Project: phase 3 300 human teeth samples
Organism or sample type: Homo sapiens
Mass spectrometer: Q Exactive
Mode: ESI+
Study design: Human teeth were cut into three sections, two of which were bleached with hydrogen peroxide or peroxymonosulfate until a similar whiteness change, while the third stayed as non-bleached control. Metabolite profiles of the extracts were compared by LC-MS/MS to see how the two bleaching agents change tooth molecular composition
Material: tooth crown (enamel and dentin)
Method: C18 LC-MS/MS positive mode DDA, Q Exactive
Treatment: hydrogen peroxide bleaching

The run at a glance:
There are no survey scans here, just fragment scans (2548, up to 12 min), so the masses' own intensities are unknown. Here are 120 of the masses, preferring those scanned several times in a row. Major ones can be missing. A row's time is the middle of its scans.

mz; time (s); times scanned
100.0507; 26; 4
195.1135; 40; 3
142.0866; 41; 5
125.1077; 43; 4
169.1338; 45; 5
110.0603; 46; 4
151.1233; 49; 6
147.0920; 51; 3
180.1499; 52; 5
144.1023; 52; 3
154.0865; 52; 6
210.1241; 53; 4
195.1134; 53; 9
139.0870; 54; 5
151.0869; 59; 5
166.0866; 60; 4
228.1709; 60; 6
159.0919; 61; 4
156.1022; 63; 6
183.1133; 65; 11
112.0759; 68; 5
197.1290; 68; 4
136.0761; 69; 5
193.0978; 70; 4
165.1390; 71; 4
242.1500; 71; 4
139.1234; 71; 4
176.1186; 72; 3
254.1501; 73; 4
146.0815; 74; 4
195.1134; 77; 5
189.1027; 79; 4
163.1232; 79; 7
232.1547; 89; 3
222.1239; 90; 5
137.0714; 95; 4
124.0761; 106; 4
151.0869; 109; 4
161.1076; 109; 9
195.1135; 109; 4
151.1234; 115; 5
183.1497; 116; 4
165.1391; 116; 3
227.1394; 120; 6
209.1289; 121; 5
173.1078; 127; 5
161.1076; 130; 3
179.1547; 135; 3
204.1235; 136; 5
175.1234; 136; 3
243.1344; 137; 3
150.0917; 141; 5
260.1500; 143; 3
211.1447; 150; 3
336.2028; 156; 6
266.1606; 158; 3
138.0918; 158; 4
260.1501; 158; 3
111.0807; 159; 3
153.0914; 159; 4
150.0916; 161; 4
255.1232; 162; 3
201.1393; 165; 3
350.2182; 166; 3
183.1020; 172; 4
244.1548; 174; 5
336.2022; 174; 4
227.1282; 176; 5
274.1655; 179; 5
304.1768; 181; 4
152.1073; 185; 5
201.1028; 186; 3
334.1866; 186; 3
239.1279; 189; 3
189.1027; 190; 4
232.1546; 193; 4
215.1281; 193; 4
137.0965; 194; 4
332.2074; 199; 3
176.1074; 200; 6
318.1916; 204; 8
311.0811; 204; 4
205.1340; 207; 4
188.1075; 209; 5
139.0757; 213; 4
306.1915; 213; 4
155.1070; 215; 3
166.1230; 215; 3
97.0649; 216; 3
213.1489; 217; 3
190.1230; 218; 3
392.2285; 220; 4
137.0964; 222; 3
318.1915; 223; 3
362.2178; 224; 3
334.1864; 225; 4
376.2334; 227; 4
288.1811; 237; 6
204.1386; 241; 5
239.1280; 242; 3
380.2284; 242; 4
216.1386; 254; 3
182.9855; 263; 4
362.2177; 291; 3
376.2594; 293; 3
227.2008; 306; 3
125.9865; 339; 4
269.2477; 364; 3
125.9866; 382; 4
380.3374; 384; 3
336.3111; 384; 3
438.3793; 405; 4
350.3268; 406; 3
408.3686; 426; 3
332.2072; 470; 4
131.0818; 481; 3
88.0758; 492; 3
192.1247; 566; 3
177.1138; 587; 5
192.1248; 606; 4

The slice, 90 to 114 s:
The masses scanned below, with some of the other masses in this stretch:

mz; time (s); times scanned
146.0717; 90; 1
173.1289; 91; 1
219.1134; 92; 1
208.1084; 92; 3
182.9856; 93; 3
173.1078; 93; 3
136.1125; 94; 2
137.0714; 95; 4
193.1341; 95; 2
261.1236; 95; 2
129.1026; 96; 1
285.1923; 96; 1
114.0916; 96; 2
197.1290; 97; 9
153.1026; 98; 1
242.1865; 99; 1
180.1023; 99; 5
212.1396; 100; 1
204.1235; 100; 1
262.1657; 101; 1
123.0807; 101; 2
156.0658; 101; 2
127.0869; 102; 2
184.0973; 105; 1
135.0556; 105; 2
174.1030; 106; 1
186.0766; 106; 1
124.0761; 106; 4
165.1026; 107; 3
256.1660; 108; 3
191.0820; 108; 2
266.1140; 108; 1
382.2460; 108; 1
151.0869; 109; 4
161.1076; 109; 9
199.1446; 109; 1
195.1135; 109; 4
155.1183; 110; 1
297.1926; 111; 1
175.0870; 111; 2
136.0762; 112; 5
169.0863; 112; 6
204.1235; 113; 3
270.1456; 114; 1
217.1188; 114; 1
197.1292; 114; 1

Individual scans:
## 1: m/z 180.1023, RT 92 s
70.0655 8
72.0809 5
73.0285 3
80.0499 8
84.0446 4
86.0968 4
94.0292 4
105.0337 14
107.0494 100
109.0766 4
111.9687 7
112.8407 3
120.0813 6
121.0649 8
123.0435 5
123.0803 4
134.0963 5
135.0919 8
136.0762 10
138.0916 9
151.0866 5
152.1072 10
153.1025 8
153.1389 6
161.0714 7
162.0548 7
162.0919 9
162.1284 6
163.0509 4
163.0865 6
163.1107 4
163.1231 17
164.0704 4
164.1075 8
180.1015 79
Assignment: The ion is C10H14NO2+.
Peak assignments: 70.0655 C4H8N+; 72.0809 C4H10N+; 80.0499 C5H6N+; 84.0446 C4H6NO+ loss of C6H8O; 105.0337 C7H5O+ loss of C3H9NO; 107.0494 C7H7O+ loss of C3H7NO; 120.0813 C8H10N+ loss of C2H4O2; 121.0649 C8H9O+ loss of C2H5NO; 123.0435 C7H7O2+ loss of C3H7N; 123.0803 C8H11O+ loss of C2H3NO; 134.0963 C9H12N+ loss of CH2O2; 136.0762 C8H10NO+ loss of C2H4O; 138.0916 C8H12NO+ loss of C2H2O; 152.1072 C9H14NO+ loss of CO; 162.0919 C10H12NO+ loss of H2O; 164.0704 C9H10NO2+ loss of CH4; 180.1015 C10H14NO2+ precursor

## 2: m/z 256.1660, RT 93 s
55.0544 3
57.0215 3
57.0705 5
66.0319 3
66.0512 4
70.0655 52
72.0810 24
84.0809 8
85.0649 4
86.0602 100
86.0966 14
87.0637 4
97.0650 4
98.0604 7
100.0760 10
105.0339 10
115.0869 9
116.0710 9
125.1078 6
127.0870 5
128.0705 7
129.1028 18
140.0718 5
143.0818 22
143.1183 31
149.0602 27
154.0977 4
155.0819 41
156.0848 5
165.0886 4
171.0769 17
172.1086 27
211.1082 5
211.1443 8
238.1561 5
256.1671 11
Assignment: Tentative composition C12H22N3O3+.
Peak assignments: 57.0705 C4H9+; 70.0655 C4H8N+; 72.0810 C4H10N+; 84.0809 C5H10N+; 85.0649 C5H9O+; 86.0602 C4H8NO+; 86.0966 C5H12N+; 98.0604 C5H8NO+; 100.0760 C5H10NO+; 105.0339 C7H5O+; 115.0869 C5H11N2O+; 116.0710 C5H10NO2+; 125.1078 C7H13N2+; 127.0870 C6H11N2O+; 128.0705 C6H10NO2+; 129.1028 C6H13N2O+; 140.0718 C7H10NO2+; 143.0818 C6H11N2O2+; 143.1183 C7H15N2O+; 149.0602 C9H9O2+; 154.0977 C7H12N3O+; 155.0819 C7H11N2O2+; 171.0769 C7H11N2O3+ loss of C5H11N; 172.1086 C7H14N3O2+ loss of C5H8O; 211.1082 C10H15N2O3+ loss of C2H7N; 211.1443 C11H19N2O2+ loss of CH3NO; 238.1561 C12H20N3O2+ loss of H2O; 256.1671 C12H22N3O3+ precursor

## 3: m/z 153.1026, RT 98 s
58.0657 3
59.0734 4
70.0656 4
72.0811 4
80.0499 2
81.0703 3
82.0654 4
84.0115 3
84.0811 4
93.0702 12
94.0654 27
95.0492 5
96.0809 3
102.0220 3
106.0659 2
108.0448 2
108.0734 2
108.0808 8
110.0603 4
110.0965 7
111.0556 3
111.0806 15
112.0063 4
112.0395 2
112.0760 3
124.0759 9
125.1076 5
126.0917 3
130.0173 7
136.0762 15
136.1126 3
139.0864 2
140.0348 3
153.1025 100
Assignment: The ion is C8H13N2O+.
Peak assignments: 58.0657 C3H8N+ loss of C5H5NO; 70.0656 C4H8N+ loss of C4H5NO; 72.0811 C4H10N+ loss of C4H3NO; 80.0499 C5H6N+ loss of C3H7NO; 81.0703 C6H9+ loss of C2H4N2O; 82.0654 C5H8N+ loss of C3H5NO; 84.0811 C5H10N+ loss of C3H3NO; 93.0702 C7H9+ loss of CH4N2O; 94.0654 C6H8N+ loss of C2H5NO; 95.0492 C6H7O+ loss of C2H6N2; 96.0809 C6H10N+ loss of C2H3NO; 106.0659 C7H8N+ loss of CH5NO; 108.0448 C6H6NO+ loss of C2H7N; 108.0808 C7H10N+ loss of CH3NO; 110.0603 C6H8NO+ loss of C2H5N; 110.0965 C7H12N+ loss of HNCO; 111.0556 C5H7N2O+ loss of C3H6; 111.0806 C7H11O+ loss of CH2N2; 112.0760 C6H10NO+ loss of C2H3N; 124.0759 C7H10NO+ loss of CH3N; 125.1076 C7H13N2+ loss of CO; 126.0917 C7H12NO+ loss of HCN; 136.0762 C8H10NO+ loss of NH3; 139.0864 C7H11N2O+ loss of CH2; 153.1025 C8H13N2O+ precursor

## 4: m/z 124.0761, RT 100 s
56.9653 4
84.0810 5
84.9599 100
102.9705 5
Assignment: Tentative composition C7H10NO+. This scan alone may not settle the call. Much of the strong signal is not assigned to this ion.

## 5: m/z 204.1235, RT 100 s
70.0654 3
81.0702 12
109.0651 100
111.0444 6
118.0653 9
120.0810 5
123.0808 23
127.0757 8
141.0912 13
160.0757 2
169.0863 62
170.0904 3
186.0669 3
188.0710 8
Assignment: Likely formula C9H14O4 ([M+NH4]+, ion C9H18NO4+).
Structure candidates for C9H14O4 [M+NH4]+, most likely first: 6% 3-(2,2-dimethyl-5-oxooxolan-3-yl)propanoic acid, CC1(C)OC(=O)CC1CCC(=O)O; 4% 3-hydroxy-5,5-dimethyl-3-(2-oxopropyl)oxolan-2-one, CC(=O)CC1(O)CC(C)(C)OC1=O; 90% none of these
Peak assignments: 81.0702 C6H9+; 109.0651 C7H9O+; 111.0444 C6H7O2+; 123.0808 C8H11O+; 127.0757 C7H11O2+ loss of C2H7NO2; 141.0912 C8H13O2+ loss of CH5NO2; 169.0863 C9H13O3+ loss of H2O + NH3

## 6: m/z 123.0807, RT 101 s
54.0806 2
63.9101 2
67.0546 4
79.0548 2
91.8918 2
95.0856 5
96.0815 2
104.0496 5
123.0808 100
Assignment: The ion is C8H11O+. This scan alone may not settle the call.

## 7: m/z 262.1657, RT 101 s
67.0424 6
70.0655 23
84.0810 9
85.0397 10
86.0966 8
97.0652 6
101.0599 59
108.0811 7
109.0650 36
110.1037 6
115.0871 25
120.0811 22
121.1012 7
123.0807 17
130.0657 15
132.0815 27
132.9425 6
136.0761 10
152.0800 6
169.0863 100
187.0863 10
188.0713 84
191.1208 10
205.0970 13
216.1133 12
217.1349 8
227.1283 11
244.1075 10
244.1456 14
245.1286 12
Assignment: Tentative composition C12H24NO5+.
Peak assignments: 97.0652 C6H9O+; 101.0599 C5H9O2+; 109.0650 C7H9O+; 121.1012 C9H13+; 123.0807 C8H11O+; 169.0863 C9H13O3+; 227.1283 C12H19O4+ loss of H2O + NH3

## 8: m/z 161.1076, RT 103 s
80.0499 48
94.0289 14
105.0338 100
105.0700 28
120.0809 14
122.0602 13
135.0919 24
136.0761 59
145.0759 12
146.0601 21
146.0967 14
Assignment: Tentative composition C10H13N2+. Much of the strong signal is not assigned to this ion.

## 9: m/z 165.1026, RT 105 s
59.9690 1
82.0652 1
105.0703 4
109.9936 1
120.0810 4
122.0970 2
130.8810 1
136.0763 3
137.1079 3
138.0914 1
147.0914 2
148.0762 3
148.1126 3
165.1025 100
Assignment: The ion is C9H13N2O+.
Peak assignments: 82.0652 C5H8N+ loss of C4H5NO; 105.0703 C8H9+ loss of CH4N2O; 120.0810 C8H10N+ loss of CH3NO; 122.0970 C8H12N+ loss of HNCO; 136.0763 C8H10NO+ loss of CH3N; 137.1079 C8H13N2+ loss of CO; 138.0914 C8H12NO+ loss of HCN; 147.0914 C9H11N2+ loss of H2O; 148.0762 C9H10NO+ loss of NH3; 165.1025 C9H13N2O+ precursor

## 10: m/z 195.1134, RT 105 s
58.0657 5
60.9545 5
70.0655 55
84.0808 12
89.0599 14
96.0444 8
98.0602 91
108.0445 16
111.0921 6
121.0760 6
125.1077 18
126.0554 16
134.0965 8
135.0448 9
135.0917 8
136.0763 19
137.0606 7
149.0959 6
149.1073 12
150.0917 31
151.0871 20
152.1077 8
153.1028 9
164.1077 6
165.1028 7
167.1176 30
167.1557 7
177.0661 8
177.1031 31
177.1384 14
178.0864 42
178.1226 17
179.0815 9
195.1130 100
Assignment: The ion is C10H15N2O2+.
Peak assignments: 58.0657 C3H8N+; 70.0655 C4H8N+; 84.0808 C5H10N+; 96.0444 C5H6NO+ loss of C5H9NO; 98.0602 C5H8NO+ loss of C5H7NO; 108.0445 C6H6NO+ loss of C4H9NO; 111.0921 C6H11N2+ loss of C4H4O2; 121.0760 C7H9N2+ loss of C3H6O2; 125.1077 C7H13N2+ loss of C3H2O2; 126.0554 C6H8NO2+ loss of C4H7N; 134.0965 C9H12N+ loss of CH3NO2; 135.0448 C8H7O2+ loss of C2H8N2; 135.0917 C8H11N2+ loss of C2H4O2; 136.0763 C8H10NO+ loss of C2H5NO; 137.0606 C8H9O2+ loss of C2H6N2; 149.1073 C9H13N2+ loss of CH2O2; 150.0917 C9H12NO+ loss of CH3NO; 151.0871 C8H11N2O+ loss of C2H4O; 152.1077 C9H14NO+ loss of HNCO; 153.1028 C8H13N2O+ loss of C2H2O; 165.1028 C9H13N2O+ loss of CH2O; 167.1176 C9H15N2O+ loss of CO; 177.1031 C10H13N2O+ loss of H2O; 178.0864 C10H12NO2+ loss of NH3; 179.0815 C9H11N2O2+ loss of CH4; 195.1130 C10H15N2O2+ precursor

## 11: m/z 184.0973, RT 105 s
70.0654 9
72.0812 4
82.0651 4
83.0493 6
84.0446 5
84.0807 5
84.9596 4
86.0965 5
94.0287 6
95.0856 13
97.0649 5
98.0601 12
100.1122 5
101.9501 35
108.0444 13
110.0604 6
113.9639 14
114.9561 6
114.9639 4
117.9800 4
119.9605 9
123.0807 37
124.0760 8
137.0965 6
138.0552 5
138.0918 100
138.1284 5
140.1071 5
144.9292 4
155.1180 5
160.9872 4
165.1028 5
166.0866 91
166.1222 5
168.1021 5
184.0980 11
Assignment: Likely formula C9H13NO3 ([M+H]+, ion C9H14NO3+).
Peak assignments: 70.0654 C4H8N+; 72.0812 C4H10N+; 82.0651 C5H8N+; 83.0493 C5H7O+; 84.0446 C4H6NO+; 84.0807 C5H10N+; 86.0965 C5H12N+ loss of C4H2O3; 94.0287 C5H4NO+ loss of C4H10O2; 95.0856 C7H11+ loss of C2H3NO3; 97.0649 C6H9O+ loss of C3H5NO2; 98.0601 C5H8NO+ loss of C4H6O2; 100.1122 C6H14N+ loss of C3O3; 108.0444 C6H6NO+ loss of C3H8O2; 110.0604 C6H8NO+ loss of C3H6O2; 123.0807 C8H11O+ loss of CH3NO2; 124.0760 C7H10NO+ loss of C2H4O2; 138.0552 C7H8NO2+ loss of C2H6O; 138.0918 C8H12NO+ loss of CH2O2; 140.1071 C8H14NO+ loss of CO2; 166.0866 C9H12NO2+ loss of H2O; 184.0980 C9H14NO3+ precursor

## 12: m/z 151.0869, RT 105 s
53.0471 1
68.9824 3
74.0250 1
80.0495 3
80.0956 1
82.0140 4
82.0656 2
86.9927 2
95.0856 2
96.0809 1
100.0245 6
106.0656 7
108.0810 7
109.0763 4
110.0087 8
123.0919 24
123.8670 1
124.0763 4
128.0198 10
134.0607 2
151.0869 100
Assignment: The ion is C8H11N2O+.
Peak assignments: 80.0495 C5H6N+ loss of C3H5NO; 82.0656 C5H8N+ loss of C3H3NO; 95.0856 C7H11+ loss of CN2O; 96.0809 C6H10N+ loss of C2HNO; 106.0656 C7H8N+ loss of CH3NO; 108.0810 C7H10N+ loss of HNCO; 109.0763 C6H9N2+ loss of C2H2O; 123.0919 C7H11N2+ loss of CO; 124.0763 C7H10NO+ loss of HCN; 134.0607 C8H8NO+ loss of NH3; 151.0869 C8H11N2O+ precursor

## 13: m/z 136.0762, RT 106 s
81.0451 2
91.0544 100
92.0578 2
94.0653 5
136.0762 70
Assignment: The ion is C8H10NO+.
Peak assignments: 91.0544 C7H7+ loss of CH3NO; 94.0653 C6H8N+ loss of C2H2O; 136.0762 C8H10NO+ precursor

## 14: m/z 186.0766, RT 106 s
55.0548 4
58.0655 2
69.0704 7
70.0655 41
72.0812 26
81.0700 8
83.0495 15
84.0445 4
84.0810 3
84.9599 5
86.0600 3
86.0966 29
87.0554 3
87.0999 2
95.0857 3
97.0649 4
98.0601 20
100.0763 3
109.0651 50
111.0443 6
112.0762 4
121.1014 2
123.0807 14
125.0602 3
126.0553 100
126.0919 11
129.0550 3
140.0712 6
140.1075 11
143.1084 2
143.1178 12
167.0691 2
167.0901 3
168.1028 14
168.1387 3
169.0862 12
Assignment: The ion is C8H12NO4+.
Peak assignments: 69.0704 C5H9+; 70.0655 C4H8N+; 72.0812 C4H10N+; 81.0700 C6H9+; 83.0495 C5H7O+; 86.0966 C5H12N+ loss of C3O4; 98.0601 C5H8NO+ loss of C3H4O3; 109.0651 C7H9O+ loss of CH3NO3; 111.0443 C6H7O2+ loss of C2H5NO2; 112.0762 C6H10NO+ loss of C2H2O3; 126.0553 C6H8NO2+ loss of C2H4O2; 140.0712 C7H10NO2+ loss of CH2O2

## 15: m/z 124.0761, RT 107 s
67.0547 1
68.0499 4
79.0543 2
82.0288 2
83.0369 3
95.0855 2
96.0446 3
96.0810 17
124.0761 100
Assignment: The ion is C7H10NO+.
Peak assignments: 67.0547 C5H7+ loss of C2H3NO; 68.0499 C4H6N+ loss of C3H4O; 79.0543 C6H7+ loss of CH3NO; 82.0288 C4H4NO+ loss of C3H6; 96.0446 C5H6NO+ loss of C2H4; 96.0810 C6H10N+ loss of CO; 124.0761 C7H10NO+ precursor

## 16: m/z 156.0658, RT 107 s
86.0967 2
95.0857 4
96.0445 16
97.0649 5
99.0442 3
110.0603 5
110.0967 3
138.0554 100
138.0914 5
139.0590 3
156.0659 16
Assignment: Likely formula C7H9NO3 ([M+H]+, ion C7H10NO3+).
Structure candidates for C7H9NO3 [M+H]+, most likely first: 21% 3-(5-oxo-1,2-dihydropyrrol-4-yl)propanoic acid, O=C(O)CCC1=CCNC1=O; 5% 3-(5-methyl-1,3-oxazol-4-yl)propanoic acid, Cc1ocnc1CCC(=O)O; 74% none of these
Peak assignments: 96.0445 C5H6NO+ loss of C2H4O2; 97.0649 C6H9O+ loss of CHNO2; 110.0603 C6H8NO+ loss of CH2O2; 138.0554 C7H8NO2+ loss of H2O; 156.0659 C7H10NO3+ precursor

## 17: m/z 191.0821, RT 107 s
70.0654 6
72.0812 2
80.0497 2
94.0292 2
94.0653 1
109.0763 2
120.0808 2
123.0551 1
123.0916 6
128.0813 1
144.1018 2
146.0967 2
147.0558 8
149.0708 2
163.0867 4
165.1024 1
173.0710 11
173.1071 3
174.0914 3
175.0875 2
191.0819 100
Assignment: Tentative composition C10H11N2O2+.
Peak assignments: 70.0654 C4H8N+; 80.0497 C5H6N+; 94.0292 C5H4NO+ loss of C5H7NO; 94.0653 C6H8N+ loss of C4H3NO2; 109.0763 C6H9N2+ loss of C4H2O2; 120.0808 C8H10N+ loss of C2HNO2; 123.0551 C6H7N2O+ loss of C4H4O; 147.0558 C8H7N2O+ loss of C2H4O; 149.0708 C8H9N2O+ loss of C2H2O; 163.0867 C9H11N2O+ loss of CO; 173.0710 C10H9N2O+ loss of H2O; 191.0819 C10H11N2O2+ precursor

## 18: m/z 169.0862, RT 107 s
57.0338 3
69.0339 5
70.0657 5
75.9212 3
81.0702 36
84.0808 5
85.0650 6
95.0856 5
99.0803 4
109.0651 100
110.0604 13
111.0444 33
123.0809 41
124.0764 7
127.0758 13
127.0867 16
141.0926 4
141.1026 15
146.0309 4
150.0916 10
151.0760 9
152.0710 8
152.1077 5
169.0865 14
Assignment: Likely formula C9H12O3 ([M+H]+, ion C9H13O3+).
Structure candidates for C9H12O3 [M+H]+, most likely first: 40% 3-methyl-2-(3-oxobutyl)-2H-furan-5-one, CC(=O)CCC1OC(=O)C=C1C; 10% 3,5-dimethyl-5-(2-oxopropyl)furan-2-one, CC(=O)CC1(C)C=C(C)C(=O)O1; 5% CC(=O)CCC1=C(C)COC1=O (in silico); 45% none of these
Peak assignments: 69.0339 C4H5O+; 81.0702 C6H9+ loss of C3H4O3; 85.0650 C5H9O+ loss of C4H4O2; 95.0856 C7H11+ loss of C2H2O3; 109.0651 C7H9O+ loss of C2H4O2; 111.0444 C6H7O2+ loss of C3H6O; 123.0809 C8H11O+ loss of CH2O2; 127.0758 C7H11O2+ loss of C2H2O; 151.0760 C9H11O2+ loss of H2O; 169.0865 C9H13O3+ precursor

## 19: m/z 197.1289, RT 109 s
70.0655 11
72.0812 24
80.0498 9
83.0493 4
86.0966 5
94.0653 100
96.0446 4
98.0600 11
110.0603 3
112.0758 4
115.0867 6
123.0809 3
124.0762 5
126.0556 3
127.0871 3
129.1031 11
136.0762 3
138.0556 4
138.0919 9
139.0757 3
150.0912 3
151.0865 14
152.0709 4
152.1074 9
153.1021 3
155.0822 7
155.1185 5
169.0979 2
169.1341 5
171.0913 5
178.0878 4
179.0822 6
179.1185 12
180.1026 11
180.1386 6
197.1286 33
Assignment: The ion is C10H17N2O2+.
Peak assignments: 70.0655 C4H8N+; 72.0812 C4H10N+; 80.0498 C5H6N+; 83.0493 C5H7O+; 86.0966 C5H12N+; 94.0653 C6H8N+; 98.0600 C5H8NO+ loss of C5H9NO; 115.0867 C5H11N2O+ loss of C5H6O; 124.0762 C7H10NO+ loss of C3H7NO; 129.1031 C6H13N2O+ loss of C4H4O; 138.0919 C8H12NO+ loss of C2H5NO; 151.0865 C8H11N2O+ loss of C2H6O; 152.0709 C8H10NO2+ loss of C2H7N; 152.1074 C9H14NO+ loss of CH3NO; 155.0822 C7H11N2O2+ loss of C3H6; 155.1185 C8H15N2O+ loss of C2H2O; 169.1341 C9H17N2O+ loss of CO; 179.1185 C10H15N2O+ loss of H2O; 180.1026 C10H14NO2+ loss of NH3; 197.1286 C10H17N2O2+ precursor

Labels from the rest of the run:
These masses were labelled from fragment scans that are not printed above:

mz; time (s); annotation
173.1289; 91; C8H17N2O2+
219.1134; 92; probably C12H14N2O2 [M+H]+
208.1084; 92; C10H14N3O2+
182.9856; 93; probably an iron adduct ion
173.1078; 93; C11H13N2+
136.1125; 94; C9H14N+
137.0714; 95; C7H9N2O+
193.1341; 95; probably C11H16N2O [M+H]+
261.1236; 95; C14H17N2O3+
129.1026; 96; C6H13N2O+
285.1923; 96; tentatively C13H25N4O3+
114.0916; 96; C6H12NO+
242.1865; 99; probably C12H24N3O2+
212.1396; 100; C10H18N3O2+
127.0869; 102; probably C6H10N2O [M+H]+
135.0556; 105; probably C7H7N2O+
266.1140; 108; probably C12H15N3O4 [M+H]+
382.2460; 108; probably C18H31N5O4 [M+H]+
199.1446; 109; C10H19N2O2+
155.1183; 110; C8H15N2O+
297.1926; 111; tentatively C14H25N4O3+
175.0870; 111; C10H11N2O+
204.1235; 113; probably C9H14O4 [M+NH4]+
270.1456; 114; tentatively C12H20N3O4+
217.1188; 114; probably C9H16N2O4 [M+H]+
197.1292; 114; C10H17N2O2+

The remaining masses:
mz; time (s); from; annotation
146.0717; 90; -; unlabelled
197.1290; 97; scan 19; C10H17N2O2+
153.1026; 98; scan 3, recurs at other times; C8H13N2O+ (perhaps background, or a peak's tail)
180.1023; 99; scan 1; C10H14NO2+
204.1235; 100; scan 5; probably C9H14O4 [M+NH4]+
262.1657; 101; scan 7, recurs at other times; tentatively C12H24NO5+ (perhaps background, or a peak's tail)
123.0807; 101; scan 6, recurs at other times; probably C8H11O+ (perhaps background, or a peak's tail)
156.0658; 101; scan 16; probably C7H9NO3 [M+H]+
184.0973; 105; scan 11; probably C9H13NO3 [M+H]+
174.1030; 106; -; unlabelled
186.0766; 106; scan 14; C8H12NO4+
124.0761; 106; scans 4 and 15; tentatively C7H10NO+ (the spectrum may be mixed)
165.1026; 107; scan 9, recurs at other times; C9H13N2O+ (perhaps background, or a peak's tail)
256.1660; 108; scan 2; tentatively C12H22N3O3+
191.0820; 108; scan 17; tentatively C10H11N2O2+
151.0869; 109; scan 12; C8H11N2O+
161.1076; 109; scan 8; tentatively C10H13N2+ (the spectrum may be mixed)
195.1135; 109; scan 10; C10H15N2O2+
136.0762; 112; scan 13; C8H10NO+
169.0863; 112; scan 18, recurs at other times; probably C9H12O3 [M+H]+ (perhaps background, or a peak's tail)